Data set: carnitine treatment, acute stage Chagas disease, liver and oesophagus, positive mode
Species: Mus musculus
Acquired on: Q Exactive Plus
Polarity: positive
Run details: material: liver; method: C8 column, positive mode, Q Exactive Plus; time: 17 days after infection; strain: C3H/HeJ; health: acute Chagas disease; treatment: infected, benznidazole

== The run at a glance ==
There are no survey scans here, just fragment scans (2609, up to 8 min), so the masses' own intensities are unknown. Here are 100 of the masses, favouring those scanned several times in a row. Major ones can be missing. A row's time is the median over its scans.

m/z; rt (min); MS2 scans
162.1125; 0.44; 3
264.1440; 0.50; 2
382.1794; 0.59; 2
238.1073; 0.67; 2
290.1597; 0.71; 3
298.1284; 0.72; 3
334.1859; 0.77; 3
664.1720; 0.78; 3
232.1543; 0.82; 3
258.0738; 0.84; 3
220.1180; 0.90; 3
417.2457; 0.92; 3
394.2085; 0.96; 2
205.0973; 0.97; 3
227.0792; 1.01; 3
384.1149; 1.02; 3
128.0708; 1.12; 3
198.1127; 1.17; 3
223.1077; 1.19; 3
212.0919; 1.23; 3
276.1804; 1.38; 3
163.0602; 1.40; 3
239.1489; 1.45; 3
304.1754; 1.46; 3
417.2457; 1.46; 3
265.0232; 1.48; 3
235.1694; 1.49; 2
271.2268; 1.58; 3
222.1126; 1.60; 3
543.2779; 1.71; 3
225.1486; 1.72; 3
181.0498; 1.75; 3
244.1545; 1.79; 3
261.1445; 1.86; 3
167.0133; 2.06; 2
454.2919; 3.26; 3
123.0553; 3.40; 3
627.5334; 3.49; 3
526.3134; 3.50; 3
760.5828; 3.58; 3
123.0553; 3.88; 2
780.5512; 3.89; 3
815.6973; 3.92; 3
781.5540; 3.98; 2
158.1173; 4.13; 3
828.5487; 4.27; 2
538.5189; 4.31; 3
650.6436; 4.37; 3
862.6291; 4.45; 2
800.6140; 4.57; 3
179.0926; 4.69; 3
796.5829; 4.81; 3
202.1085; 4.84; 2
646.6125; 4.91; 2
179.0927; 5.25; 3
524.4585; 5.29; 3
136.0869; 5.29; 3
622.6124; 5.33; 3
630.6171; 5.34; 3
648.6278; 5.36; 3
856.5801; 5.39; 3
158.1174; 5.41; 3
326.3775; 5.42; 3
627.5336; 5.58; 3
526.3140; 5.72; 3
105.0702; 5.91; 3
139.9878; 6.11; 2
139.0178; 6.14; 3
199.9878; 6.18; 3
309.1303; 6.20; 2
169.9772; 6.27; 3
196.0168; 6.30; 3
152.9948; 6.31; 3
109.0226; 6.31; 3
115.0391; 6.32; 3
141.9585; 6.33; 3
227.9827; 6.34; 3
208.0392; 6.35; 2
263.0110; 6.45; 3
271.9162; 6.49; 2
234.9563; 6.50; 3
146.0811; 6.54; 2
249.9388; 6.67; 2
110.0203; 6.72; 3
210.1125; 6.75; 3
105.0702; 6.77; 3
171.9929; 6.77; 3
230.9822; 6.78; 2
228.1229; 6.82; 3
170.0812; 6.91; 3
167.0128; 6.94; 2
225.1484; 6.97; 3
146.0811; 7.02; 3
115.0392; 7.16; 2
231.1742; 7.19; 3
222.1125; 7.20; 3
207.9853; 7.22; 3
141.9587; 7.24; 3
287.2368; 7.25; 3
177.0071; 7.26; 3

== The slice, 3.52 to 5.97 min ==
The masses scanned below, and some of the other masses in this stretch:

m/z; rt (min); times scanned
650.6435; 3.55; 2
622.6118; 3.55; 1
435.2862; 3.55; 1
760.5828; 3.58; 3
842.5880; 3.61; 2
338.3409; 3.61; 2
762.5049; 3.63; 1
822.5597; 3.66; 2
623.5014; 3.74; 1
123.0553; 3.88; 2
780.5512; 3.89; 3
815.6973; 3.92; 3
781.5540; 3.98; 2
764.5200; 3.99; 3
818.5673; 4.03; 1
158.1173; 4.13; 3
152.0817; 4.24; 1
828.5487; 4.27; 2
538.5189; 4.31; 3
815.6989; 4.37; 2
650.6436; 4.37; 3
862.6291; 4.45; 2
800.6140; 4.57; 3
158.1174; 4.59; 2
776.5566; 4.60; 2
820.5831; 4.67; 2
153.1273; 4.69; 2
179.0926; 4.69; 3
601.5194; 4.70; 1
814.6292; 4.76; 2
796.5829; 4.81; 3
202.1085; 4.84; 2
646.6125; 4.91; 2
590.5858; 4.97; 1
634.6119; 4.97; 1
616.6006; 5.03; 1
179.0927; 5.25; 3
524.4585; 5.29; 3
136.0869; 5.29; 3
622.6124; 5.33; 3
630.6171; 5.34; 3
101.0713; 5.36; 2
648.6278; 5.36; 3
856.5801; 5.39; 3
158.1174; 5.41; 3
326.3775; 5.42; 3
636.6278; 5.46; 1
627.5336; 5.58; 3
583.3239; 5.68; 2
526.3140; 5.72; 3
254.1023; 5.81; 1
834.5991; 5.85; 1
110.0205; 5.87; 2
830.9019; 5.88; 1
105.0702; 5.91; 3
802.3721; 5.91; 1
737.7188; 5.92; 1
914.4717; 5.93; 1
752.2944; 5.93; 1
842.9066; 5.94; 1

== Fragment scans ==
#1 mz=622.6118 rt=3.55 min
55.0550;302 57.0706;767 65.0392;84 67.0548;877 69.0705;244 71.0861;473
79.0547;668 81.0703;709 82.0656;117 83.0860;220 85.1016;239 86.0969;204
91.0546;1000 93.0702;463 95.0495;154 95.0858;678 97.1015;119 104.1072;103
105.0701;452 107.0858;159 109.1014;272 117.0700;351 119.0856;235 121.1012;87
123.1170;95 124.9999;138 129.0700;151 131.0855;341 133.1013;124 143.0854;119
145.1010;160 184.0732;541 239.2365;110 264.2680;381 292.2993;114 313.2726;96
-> Best formula C40H79NO3 as [M+H]+; not identified further.
Fragment ions: 55.0550: C4H7+; 57.0706: C4H9+; 65.0392: C5H5+; 67.0548: C5H7+; 69.0705: C5H9+; 71.0861: C5H11+; 79.0547: C6H7+; 81.0703: C6H9+; 82.0656: C5H8N+; 83.0860: C6H11+; 85.1016: C6H13+; 86.0969: C5H12N+; 91.0546: C7H7+; 93.0702: C7H9+; 95.0495: C6H7O+; 95.0858: C7H11+; 97.1015: C7H13+; 104.1072: C5H14NO+; 105.0701: C8H9+; 107.0858: C8H11+; 109.1014: C8H13+; 117.0700: C9H9+; 119.0856: C9H11+; 121.1012: C9H13+; 123.1170: C9H15+; 129.0700: C10H9+; 131.0855: C10H11+; 133.1013: C10H13+; 143.0854: C11H11+; 145.1010: C11H13+; 239.2365: C16H31O+; 264.2680: C18H34N+; 292.2993: C20H38N+

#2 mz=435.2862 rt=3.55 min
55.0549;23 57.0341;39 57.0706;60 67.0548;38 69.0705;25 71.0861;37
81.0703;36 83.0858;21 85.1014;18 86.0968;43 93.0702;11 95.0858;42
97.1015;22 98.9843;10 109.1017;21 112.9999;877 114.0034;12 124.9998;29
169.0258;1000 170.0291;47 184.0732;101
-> C22H44O6P+; most likely C22H43O6P as [M+H]+. No structure assigned.
Chance of each structure for C22H43O6P [M+H]+: CCCCCCCCC=CCCCCCCC=COCC(O)COP(=O)(O)OC (in silico) (0.15); other (0.85)
Fragment ions: 57.0706: C4H9+; 95.0858: C7H11+; 112.9999: CH6O4P+; 169.0258: C4H10O5P+

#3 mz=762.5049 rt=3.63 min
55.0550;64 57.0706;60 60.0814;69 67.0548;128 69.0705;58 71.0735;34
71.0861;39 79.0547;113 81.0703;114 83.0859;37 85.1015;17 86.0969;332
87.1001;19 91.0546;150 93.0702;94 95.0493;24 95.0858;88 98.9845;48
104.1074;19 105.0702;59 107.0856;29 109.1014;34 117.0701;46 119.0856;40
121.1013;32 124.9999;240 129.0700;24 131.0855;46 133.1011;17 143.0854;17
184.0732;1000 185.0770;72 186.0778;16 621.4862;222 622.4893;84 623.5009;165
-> The ion is C41H74NNaO8P+. Class: Glycerophospholipids. Another ion of the same compound would help confirm this.
Fragment ions: 55.0550: C4H7+; 57.0706: C4H9+; 60.0814: C3H10N+; 67.0548: C5H7+; 69.0705: C5H9+; 79.0547: C6H7+; 81.0703: C6H9+; 86.0969: C5H12N+; 91.0546: C7H7+; 93.0702: C7H9+; 95.0858: C7H11+; 105.0702: C8H9+; 117.0701: C9H9+; 131.0855: C10H11+; 621.4862: C39H66NaO4+

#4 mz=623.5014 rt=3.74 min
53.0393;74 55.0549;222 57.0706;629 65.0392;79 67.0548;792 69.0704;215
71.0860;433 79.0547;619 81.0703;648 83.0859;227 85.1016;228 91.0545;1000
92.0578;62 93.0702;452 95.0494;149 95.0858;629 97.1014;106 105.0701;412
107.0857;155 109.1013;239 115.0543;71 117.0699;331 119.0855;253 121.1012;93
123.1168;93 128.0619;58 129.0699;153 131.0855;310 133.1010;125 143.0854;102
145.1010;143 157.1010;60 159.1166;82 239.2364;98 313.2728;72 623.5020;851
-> Tentative composition C41H67O4+.
Fragment ions: 53.0393: C4H5+; 55.0549: C4H7+; 57.0706: C4H9+; 65.0392: C5H5+; 67.0548: C5H7+; 69.0704: C5H9+; 71.0860: C5H11+; 79.0547: C6H7+; 81.0703: C6H9+; 83.0859: C6H11+; 85.1016: C6H13+; 91.0545: C7H7+; 93.0702: C7H9+; 95.0494: C6H7O+; 95.0858: C7H11+; 97.1014: C7H13+; 105.0701: C8H9+; 107.0857: C8H11+; 109.1013: C8H13+; 115.0543: C9H7+; 117.0699: C9H9+; 119.0855: C9H11+; 121.1012: C9H13+; 123.1168: C9H15+; 129.0699: C10H9+; 131.0855: C10H11+; 133.1010: C10H13+; 143.0854: C11H11+; 145.1010: C11H13+; 157.1010: C12H13+; 159.1166: C12H15+; 239.2364: C16H31O+; 313.2728: C19H37O3+; 623.5020: C41H67O4+ (precursor)

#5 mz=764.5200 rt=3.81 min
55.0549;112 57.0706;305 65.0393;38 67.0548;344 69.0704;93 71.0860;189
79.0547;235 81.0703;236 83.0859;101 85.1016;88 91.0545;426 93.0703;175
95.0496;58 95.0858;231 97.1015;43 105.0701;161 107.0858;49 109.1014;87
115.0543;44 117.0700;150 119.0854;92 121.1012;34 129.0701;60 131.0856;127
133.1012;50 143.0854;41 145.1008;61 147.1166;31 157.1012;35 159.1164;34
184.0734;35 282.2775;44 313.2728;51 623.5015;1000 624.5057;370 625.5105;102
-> PE 38:6, C43H74NO8P, [M+H]+; phosphatidylethanolamine by its class-specific fragments. Only the total of carbons and double bonds is known.
Fragment ions: 55.0549: C4H7+; 57.0706: C4H9+; 67.0548: C5H7+; 69.0704: C5H9+; 71.0860: C5H11+; 79.0547: C6H7+; 81.0703: C6H9+; 83.0859: C6H11+; 85.1016: C6H13+; 91.0545: C7H7+; 93.0703: C7H9+; 95.0496: C6H7O+; 95.0858: C7H11+; 97.1015: C7H13+; 105.0701: C8H9+; 107.0858: C8H11+; 109.1014: C8H13+; 115.0543: C9H7+; 117.0700: C9H9+; 119.0854: C9H11+; 129.0701: C10H9+; 131.0856: C10H11+; 133.1012: C10H13+; 143.0854: C11H11+; 145.1008: C11H13+; 313.2728: C19H37O3+

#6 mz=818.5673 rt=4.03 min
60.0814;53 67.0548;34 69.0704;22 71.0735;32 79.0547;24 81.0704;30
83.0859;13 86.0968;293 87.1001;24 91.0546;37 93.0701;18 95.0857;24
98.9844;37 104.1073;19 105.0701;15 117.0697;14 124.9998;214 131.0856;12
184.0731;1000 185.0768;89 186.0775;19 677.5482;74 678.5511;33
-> The ion is C45H82NNaO8P+. Class: Glycerophospholipids. Another ion of the same compound would help confirm this.
Fragment ions: 60.0814: C3H10N+; 86.0968: C5H12N+; 677.5482: C43H74NaO4+

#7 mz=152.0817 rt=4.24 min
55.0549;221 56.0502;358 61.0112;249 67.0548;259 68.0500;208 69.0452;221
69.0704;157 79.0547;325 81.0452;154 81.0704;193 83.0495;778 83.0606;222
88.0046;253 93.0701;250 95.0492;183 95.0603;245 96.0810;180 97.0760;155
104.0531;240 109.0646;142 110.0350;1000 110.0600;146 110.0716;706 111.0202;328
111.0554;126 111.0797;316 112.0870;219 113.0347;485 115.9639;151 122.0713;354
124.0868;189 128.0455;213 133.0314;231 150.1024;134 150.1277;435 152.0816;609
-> The ion is C7H10N3O+.
Fragment ions: 55.0549: C4H7+ (loss of C3H3N3O); 56.0502: C3H6N+ (loss of C4H4N2O); 67.0548: C5H7+ (loss of C2H3N3O); 68.0500: C4H6N+ (loss of C3H4N2O); 69.0452: C3H5N2+ (loss of C4H5NO); 69.0704: C5H9+ (loss of C2HN3O); 79.0547: C6H7+ (loss of CH3N3O); 81.0452: C4H5N2+ (loss of C3H5NO); 81.0704: C6H9+ (loss of CHN3O); 83.0495: C5H7O+ (loss of C2H3N3); 83.0606: C4H7N2+ (loss of C3H3NO); 95.0492: C6H7O+ (loss of CH3N3); 95.0603: C5H7N2+ (loss of C2H3NO); 96.0810: C6H10N+ (loss of CN2O); 97.0760: C5H9N2+ (loss of C2HNO); 110.0350: C4H4N3O+ (loss of C3H6); 110.0600: C6H8NO+ (loss of CH2N2); 110.0716: C5H8N3+ (loss of C2H2O); 111.0554: C5H7N2O+ (loss of C2H3N); 122.0713: C6H8N3+ (loss of CH2O); 124.0868: C6H10N3+ (loss of CO); 152.0816: C7H10N3O+ (precursor)

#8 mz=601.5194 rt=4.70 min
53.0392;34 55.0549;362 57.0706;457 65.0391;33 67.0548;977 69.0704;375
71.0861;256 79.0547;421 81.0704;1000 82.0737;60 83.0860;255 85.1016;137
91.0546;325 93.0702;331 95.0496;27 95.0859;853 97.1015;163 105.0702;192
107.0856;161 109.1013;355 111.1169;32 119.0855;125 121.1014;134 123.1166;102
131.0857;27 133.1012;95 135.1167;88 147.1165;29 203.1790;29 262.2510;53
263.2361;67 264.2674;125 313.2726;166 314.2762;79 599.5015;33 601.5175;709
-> C39H69O4+; most likely C39H70O5 as [M+H-H2O]+. No structure assigned. Class: Glycerolipids.
Fragment ions: 55.0549: C4H7+; 57.0706: C4H9+; 67.0548: C5H7+; 69.0704: C5H9+; 71.0861: C5H11+; 79.0547: C6H7+; 81.0704: C6H9+; 83.0860: C6H11+; 85.1016: C6H13+; 91.0546: C7H7+; 93.0702: C7H9+; 95.0859: C7H11+; 97.1015: C7H13+; 105.0702: C8H9+; 107.0856: C8H11+; 109.1013: C8H13+; 119.0855: C9H11+; 121.1014: C9H13+; 123.1166: C9H15+; 133.1012: C10H13+; 135.1167: C10H15+; 263.2361: C18H31O+; 313.2726: C19H37O3+; 601.5175: C39H69O4+ (precursor)

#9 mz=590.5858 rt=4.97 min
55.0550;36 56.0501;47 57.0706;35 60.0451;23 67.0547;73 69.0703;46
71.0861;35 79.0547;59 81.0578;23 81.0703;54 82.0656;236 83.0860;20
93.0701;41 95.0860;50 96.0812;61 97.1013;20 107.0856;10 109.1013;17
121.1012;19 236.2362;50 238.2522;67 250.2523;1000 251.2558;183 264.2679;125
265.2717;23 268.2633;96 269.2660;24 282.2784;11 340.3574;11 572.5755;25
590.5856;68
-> The ion is C39H76NO2+.
Fragment ions: 56.0501: C3H6N+; 67.0547: C5H7+; 69.0703: C5H9+; 79.0547: C6H7+; 81.0703: C6H9+; 82.0656: C5H8N+; 93.0701: C7H9+; 95.0860: C7H11+; 96.0812: C6H10N+; 238.2522: C16H32N+; 250.2523: C17H32N+; 264.2679: C18H34N+; 268.2633: C17H34NO+; 590.5856: C39H76NO2+ (precursor)

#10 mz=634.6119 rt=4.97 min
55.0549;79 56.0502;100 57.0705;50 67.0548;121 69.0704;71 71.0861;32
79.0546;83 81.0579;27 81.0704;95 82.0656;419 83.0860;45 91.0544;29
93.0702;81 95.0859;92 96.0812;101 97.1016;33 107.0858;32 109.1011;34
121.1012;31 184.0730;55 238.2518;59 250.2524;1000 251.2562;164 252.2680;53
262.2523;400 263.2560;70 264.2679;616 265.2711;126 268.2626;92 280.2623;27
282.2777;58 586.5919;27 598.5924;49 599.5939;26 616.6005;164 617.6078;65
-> Cer 41:2;O2, C41H79NO3, [M+H]+; ceramide by its class-specific fragments.
Fragment ions: 55.0549: C4H7+; 56.0502: C3H6N+; 57.0705: C4H9+; 67.0548: C5H7+; 69.0704: C5H9+; 79.0546: C6H7+; 81.0704: C6H9+; 82.0656: C5H8N+; 83.0860: C6H11+; 93.0702: C7H9+; 95.0859: C7H11+; 96.0812: C6H10N+; 250.2524: C17H32N+; 252.2680: C17H34N+; 262.2523: C18H32N+; 264.2679: C18H34N+; 268.2626: C17H34NO+; 598.5924: C41H76NO+ (loss of 2 H2O)

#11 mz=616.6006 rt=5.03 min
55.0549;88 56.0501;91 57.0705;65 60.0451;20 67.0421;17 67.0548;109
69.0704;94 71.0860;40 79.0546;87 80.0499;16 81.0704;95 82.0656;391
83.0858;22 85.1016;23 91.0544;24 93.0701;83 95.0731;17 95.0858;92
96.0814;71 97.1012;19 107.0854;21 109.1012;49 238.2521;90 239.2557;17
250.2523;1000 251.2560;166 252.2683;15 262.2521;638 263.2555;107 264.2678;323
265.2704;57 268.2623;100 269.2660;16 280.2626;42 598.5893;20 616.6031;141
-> Comes out with scan 10, and together they fit one molecule, C41H79NO3, as [M+H]+ there and [M+H-H2O]+ here. So this ion is probably C41H78NO2+.
Fragment ions: 55.0549: C4H7+; 56.0501: C3H6N+; 57.0705: C4H9+; 67.0548: C5H7+; 69.0704: C5H9+; 79.0546: C6H7+; 81.0704: C6H9+; 82.0656: C5H8N+; 93.0701: C7H9+; 95.0858: C7H11+; 96.0814: C6H10N+; 109.1012: C8H13+; 238.2521: C16H32N+; 250.2523: C17H32N+; 262.2521: C18H32N+; 264.2678: C18H34N+; 280.2626: C18H34NO+; 616.6031: C41H78NO2+ (precursor)

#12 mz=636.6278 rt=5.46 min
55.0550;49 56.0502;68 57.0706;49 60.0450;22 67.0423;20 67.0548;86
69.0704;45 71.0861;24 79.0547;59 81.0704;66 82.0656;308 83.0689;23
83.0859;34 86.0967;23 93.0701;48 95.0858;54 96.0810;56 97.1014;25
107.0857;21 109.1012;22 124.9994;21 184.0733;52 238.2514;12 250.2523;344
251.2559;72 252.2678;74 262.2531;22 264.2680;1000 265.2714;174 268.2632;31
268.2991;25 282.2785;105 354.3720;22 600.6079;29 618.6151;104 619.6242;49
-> Fragments are those of a ceramide. Mass fits Cer 41:1;O2, C41H81NO3, as [M+H]+.
Fragment ions: 55.0550: C4H7+; 56.0502: C3H6N+; 57.0706: C4H9+; 67.0548: C5H7+; 69.0704: C5H9+; 79.0547: C6H7+; 81.0704: C6H9+; 82.0656: C5H8N+; 93.0701: C7H9+; 95.0858: C7H11+; 96.0810: C6H10N+; 250.2523: C17H32N+; 252.2678: C17H34N+; 264.2680: C18H34N+; 282.2785: C18H36NO+

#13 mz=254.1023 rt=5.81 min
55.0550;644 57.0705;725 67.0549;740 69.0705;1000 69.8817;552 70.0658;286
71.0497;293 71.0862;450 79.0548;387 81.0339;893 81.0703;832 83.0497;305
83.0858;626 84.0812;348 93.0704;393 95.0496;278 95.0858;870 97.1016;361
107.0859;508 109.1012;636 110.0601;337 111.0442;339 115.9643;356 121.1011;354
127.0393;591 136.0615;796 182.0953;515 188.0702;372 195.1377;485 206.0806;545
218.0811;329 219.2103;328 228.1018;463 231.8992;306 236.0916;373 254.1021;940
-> Level 4: C12H15NO5 | [M+H]+.
Fragment ions: 55.0550: C4H7+; 57.0705: C4H9+; 67.0549: C5H7+; 69.0705: C5H9+; 70.0658: C4H8N+; 71.0497: C4H7O+; 71.0862: C5H11+; 79.0548: C6H7+; 81.0339: C5H5O+; 81.0703: C6H9+; 83.0497: C5H7O+; 83.0858: C6H11+; 84.0812: C5H10N+; 93.0704: C7H9+; 95.0496: C6H7O+; 95.0858: C7H11+; 97.1016: C7H13+; 107.0859: C8H11+; 109.1012: C8H13+; 110.0601: C6H8NO+; 111.0442: C6H7O2+; 121.1011: C9H13+; 127.0393: C6H7O3+; 136.0615: C4H10NO4+; 188.0702: C11H10NO2+; 206.0806: C11H12NO3+ (loss of CH4O2); 218.0811: C12H12NO3+ (loss of 2 H2O); 236.0916: C12H14NO4+ (loss of H2O); 254.1021: C12H16NO5+ (precursor)

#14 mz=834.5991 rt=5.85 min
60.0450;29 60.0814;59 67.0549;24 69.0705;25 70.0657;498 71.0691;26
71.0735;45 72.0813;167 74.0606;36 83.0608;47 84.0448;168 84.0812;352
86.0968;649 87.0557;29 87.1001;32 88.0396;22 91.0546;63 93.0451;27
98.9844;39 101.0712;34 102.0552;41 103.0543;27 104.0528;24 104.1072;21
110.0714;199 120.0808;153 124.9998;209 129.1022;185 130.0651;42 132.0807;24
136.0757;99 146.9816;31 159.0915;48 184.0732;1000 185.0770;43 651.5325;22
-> C48H85NO8P+; most likely C48H84NO8P as [M+H]+. No structure assigned. Class: Glycerophospholipids.
Fragment ions: 60.0814: C3H10N+; 70.0657: C4H8N+; 72.0813: C4H10N+; 84.0448: C4H6NO+; 84.0812: C5H10N+; 86.0968: C5H12N+; 91.0546: C7H7+; 102.0552: C4H8NO2+; 120.0808: C8H10N+; 124.9998: C2H6O4P+; 130.0651: C9H8N+; 136.0757: C8H10NO+; 184.0732: C5H15NO4P+

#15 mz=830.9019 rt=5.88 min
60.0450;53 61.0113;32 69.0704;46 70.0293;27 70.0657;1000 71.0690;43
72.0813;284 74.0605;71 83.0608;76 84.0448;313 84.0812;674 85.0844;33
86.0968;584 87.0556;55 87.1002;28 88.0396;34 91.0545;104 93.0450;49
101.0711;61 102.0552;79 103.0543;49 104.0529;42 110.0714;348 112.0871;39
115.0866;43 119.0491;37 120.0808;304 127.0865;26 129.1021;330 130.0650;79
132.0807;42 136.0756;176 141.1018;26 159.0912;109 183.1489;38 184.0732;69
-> Low-mass fragments fit 159.0912 C10H11N2+, 130.0650 C9H8N+, 120.0808 C8H10N+, 110.0714 C5H8N3+, 102.0552 C4H8NO2+, 101.0711 C4H9N2O+, 91.0545 C7H7+, 87.0556 C3H7N2O+, 86.0968 C5H12N+, 84.0812 C5H10N+, 84.0448 C4H6NO+, 83.0608 C4H7N2+, 74.0605 C3H8NO+, 72.0813 C4H10N+, 70.0657 C4H8N+, 60.0450 C2H6NO+. Possible markers: 120.0808 (phenylalanine immonium), 110.0714 (histidine immonium), 84.0812 (lysine or pipecolate immonium).

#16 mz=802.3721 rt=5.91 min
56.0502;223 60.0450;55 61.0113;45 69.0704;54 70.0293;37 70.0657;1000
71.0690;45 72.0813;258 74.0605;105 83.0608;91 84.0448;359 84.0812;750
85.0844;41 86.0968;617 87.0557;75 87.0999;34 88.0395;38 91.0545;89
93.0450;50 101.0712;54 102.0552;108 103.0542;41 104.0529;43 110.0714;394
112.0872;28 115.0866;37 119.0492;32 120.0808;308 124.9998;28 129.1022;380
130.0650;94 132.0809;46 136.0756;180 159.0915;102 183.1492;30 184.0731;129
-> Low-mass fragments fit 159.0915 C10H11N2+, 130.0650 C9H8N+, 120.0808 C8H10N+, 110.0714 C5H8N3+, 102.0552 C4H8NO2+, 101.0712 C4H9N2O+, 91.0545 C7H7+, 87.0557 C3H7N2O+, 86.0968 C5H12N+, 84.0812 C5H10N+, 84.0448 C4H6NO+, 83.0608 C4H7N2+, 74.0605 C3H8NO+, 72.0813 C4H10N+, 70.0657 C4H8N+, 69.0704 C5H9+, 60.0450 C2H6NO+, 56.0502 C3H6N+. Possible markers: 120.0808 (phenylalanine immonium), 110.0714 (histidine immonium), 84.0812 (lysine or pipecolate immonium).

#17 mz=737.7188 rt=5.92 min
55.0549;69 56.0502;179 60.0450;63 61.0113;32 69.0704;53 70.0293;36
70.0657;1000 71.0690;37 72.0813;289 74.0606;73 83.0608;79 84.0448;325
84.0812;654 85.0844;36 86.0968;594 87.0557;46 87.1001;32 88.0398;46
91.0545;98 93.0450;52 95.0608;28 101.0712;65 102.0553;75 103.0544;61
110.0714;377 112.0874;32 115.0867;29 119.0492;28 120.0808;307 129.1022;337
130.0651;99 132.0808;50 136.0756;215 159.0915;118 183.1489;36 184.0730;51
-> Low-mass fragments fit 159.0915 C10H11N2+, 132.0808 C9H10N+, 130.0651 C9H8N+, 120.0808 C8H10N+, 110.0714 C5H8N3+, 103.0544 C8H7+, 102.0553 C4H8NO2+, 101.0712 C4H9N2O+, 93.0450 C5H5N2+, 91.0545 C7H7+, 86.0968 C5H12N+, 84.0812 C5H10N+, 84.0448 C4H6NO+, 83.0608 C4H7N2+, 74.0606 C3H8NO+, 72.0813 C4H10N+, 70.0657 C4H8N+, 69.0704 C5H9+, 60.0450 C2H6NO+, 56.0502 C3H6N+, 55.0549 C4H7+. Possible markers: 120.0808 (phenylalanine immonium), 110.0714 (histidine immonium), 84.0812 (lysine or pipecolate immonium).

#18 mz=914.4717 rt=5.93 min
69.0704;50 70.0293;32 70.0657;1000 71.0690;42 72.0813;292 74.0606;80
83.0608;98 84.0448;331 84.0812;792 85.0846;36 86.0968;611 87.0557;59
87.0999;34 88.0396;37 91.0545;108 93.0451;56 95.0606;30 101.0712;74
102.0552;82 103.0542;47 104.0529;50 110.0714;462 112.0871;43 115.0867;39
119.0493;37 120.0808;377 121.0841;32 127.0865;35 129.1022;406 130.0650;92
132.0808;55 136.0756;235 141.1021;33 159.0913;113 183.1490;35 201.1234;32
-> Low-mass fragments fit 159.0913 C10H11N2+, 132.0808 C9H10N+, 130.0650 C9H8N+, 120.0808 C8H10N+, 110.0714 C5H8N3+, 102.0552 C4H8NO2+, 101.0712 C4H9N2O+, 93.0451 C5H5N2+, 91.0545 C7H7+, 87.0557 C3H7N2O+, 86.0968 C5H12N+, 84.0812 C5H10N+, 84.0448 C4H6NO+, 83.0608 C4H7N2+, 74.0606 C3H8NO+, 72.0813 C4H10N+, 70.0657 C4H8N+, 69.0704 C5H9+. Possible markers: 120.0808 (phenylalanine immonium), 110.0714 (histidine immonium), 86.0968 (leucine or isoleucine immonium).

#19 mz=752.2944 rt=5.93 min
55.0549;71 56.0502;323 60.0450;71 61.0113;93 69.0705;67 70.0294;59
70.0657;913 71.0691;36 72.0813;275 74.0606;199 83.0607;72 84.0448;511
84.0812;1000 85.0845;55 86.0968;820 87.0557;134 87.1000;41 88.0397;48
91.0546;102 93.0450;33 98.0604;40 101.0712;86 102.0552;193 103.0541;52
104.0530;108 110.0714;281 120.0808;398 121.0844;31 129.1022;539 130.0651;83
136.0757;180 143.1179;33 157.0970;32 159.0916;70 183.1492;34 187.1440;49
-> Low-mass fragments fit 159.0916 C10H11N2+, 130.0651 C9H8N+, 120.0808 C8H10N+, 110.0714 C5H8N3+, 103.0541 C8H7+, 102.0552 C4H8NO2+, 101.0712 C4H9N2O+, 91.0546 C7H7+, 87.0557 C3H7N2O+, 86.0968 C5H12N+, 84.0812 C5H10N+, 84.0448 C4H6NO+, 83.0607 C4H7N2+, 74.0606 C3H8NO+, 72.0813 C4H10N+, 70.0657 C4H8N+, 70.0294 C3H4NO+, 69.0705 C5H9+, 60.0450 C2H6NO+, 56.0502 C3H6N+, 55.0549 C4H7+. Possible markers: 120.0808 (phenylalanine immonium), 110.0714 (histidine immonium), 86.0968 (leucine or isoleucine immonium).

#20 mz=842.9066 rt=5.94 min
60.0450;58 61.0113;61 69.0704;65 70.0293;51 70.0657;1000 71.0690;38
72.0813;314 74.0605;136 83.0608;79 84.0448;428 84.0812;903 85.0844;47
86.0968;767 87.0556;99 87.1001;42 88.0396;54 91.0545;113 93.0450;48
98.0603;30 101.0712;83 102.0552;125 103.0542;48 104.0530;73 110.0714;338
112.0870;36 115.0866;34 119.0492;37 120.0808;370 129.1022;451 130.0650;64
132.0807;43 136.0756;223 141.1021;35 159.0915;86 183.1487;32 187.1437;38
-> Low-mass fragments fit 159.0915 C10H11N2+, 130.0650 C9H8N+, 120.0808 C8H10N+, 110.0714 C5H8N3+, 102.0552 C4H8NO2+, 101.0712 C4H9N2O+, 91.0545 C7H7+, 88.0396 C3H6NO2+, 87.0556 C3H7N2O+, 86.0968 C5H12N+, 84.0812 C5H10N+, 84.0448 C4H6NO+, 83.0608 C4H7N2+, 74.0605 C3H8NO+, 72.0813 C4H10N+, 70.0657 C4H8N+, 70.0293 C3H4NO+, 69.0704 C5H9+, 60.0450 C2H6NO+. Possible markers: 120.0808 (phenylalanine immonium), 110.0714 (histidine immonium), 84.0812 (lysine or pipecolate immonium).

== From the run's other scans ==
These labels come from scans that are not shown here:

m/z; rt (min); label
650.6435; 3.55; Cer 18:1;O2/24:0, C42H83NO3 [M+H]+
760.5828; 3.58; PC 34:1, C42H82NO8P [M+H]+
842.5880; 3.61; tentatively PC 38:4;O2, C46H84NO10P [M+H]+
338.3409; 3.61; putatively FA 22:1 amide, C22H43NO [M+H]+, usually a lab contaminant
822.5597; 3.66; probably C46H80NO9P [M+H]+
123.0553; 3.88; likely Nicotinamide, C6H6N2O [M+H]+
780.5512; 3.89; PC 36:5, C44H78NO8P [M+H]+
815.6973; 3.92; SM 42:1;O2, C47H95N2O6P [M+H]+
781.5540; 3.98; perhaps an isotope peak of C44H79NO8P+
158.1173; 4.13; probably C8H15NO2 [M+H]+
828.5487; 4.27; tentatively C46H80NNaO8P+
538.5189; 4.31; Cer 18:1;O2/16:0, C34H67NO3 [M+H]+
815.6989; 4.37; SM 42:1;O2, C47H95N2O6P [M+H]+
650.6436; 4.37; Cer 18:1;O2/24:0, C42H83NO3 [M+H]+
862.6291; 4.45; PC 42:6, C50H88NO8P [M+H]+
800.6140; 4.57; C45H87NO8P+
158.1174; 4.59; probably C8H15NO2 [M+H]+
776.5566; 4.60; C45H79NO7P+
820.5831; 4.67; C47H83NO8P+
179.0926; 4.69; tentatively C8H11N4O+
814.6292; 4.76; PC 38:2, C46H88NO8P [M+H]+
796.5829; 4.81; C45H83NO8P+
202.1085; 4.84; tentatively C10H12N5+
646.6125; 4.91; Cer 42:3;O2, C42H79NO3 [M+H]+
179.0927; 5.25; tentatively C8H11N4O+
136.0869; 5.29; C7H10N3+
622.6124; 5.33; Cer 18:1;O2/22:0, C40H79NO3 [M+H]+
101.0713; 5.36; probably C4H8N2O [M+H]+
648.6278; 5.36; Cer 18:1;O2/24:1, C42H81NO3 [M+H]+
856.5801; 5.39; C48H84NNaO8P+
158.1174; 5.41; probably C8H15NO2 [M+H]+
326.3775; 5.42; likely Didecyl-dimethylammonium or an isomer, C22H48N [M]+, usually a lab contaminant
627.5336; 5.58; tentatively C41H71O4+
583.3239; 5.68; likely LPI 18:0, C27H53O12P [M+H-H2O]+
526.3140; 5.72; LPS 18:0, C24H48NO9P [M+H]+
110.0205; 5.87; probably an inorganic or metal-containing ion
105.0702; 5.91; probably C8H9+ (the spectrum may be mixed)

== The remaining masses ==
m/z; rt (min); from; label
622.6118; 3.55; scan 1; probably C40H79NO3 [M+H]+
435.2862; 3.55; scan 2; probably C22H43O6P [M+H]+
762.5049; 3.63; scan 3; probably C41H74NNaO8P+
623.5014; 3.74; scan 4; tentatively C41H67O4+
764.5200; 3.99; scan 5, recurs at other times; PE 38:6, C43H74NO8P [M+H]+ (perhaps background, or a peak's tail)
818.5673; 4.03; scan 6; probably C45H82NNaO8P+
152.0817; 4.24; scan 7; C7H10N3O+
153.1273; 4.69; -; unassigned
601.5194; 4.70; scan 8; probably C39H70O5 [M+H-H2O]+
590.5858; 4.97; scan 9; C39H76NO2+
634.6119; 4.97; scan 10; Cer 41:2;O2, C41H79NO3 [M+H]+
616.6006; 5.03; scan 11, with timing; probably [M+H-H2O]+ of the molecule that gives 634.6119 (Cer 41:2;O2)
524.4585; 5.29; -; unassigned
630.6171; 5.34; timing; probably [M+H-H2O]+ of the molecule that gives 648.6278 (Cer 18:1;O2/24:1)
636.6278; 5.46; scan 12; Cer 41:1;O2, C41H81NO3 [M+H]+
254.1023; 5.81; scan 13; probably C12H15NO5 [M+H]+
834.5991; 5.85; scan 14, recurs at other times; probably C48H84NO8P [M+H]+ (perhaps background, or a peak's tail)
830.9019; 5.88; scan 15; unassigned
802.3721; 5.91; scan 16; unassigned
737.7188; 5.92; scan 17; unassigned
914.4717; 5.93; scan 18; unassigned
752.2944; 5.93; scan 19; unassigned
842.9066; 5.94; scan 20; unassigned

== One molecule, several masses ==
- At 4.97 min, 2 masses probably come from one molecule, Cer 41:2;O2 (C41H79NO3): 634.6119 [M+H]+ and 616.6006 [M+H-H2O]+.
- At 5.36 min, 2 masses probably come from one molecule, Cer 18:1;O2/24:1 (C42H81NO3): 648.6278 [M+H]+ and 630.6171 [M+H-H2O]+.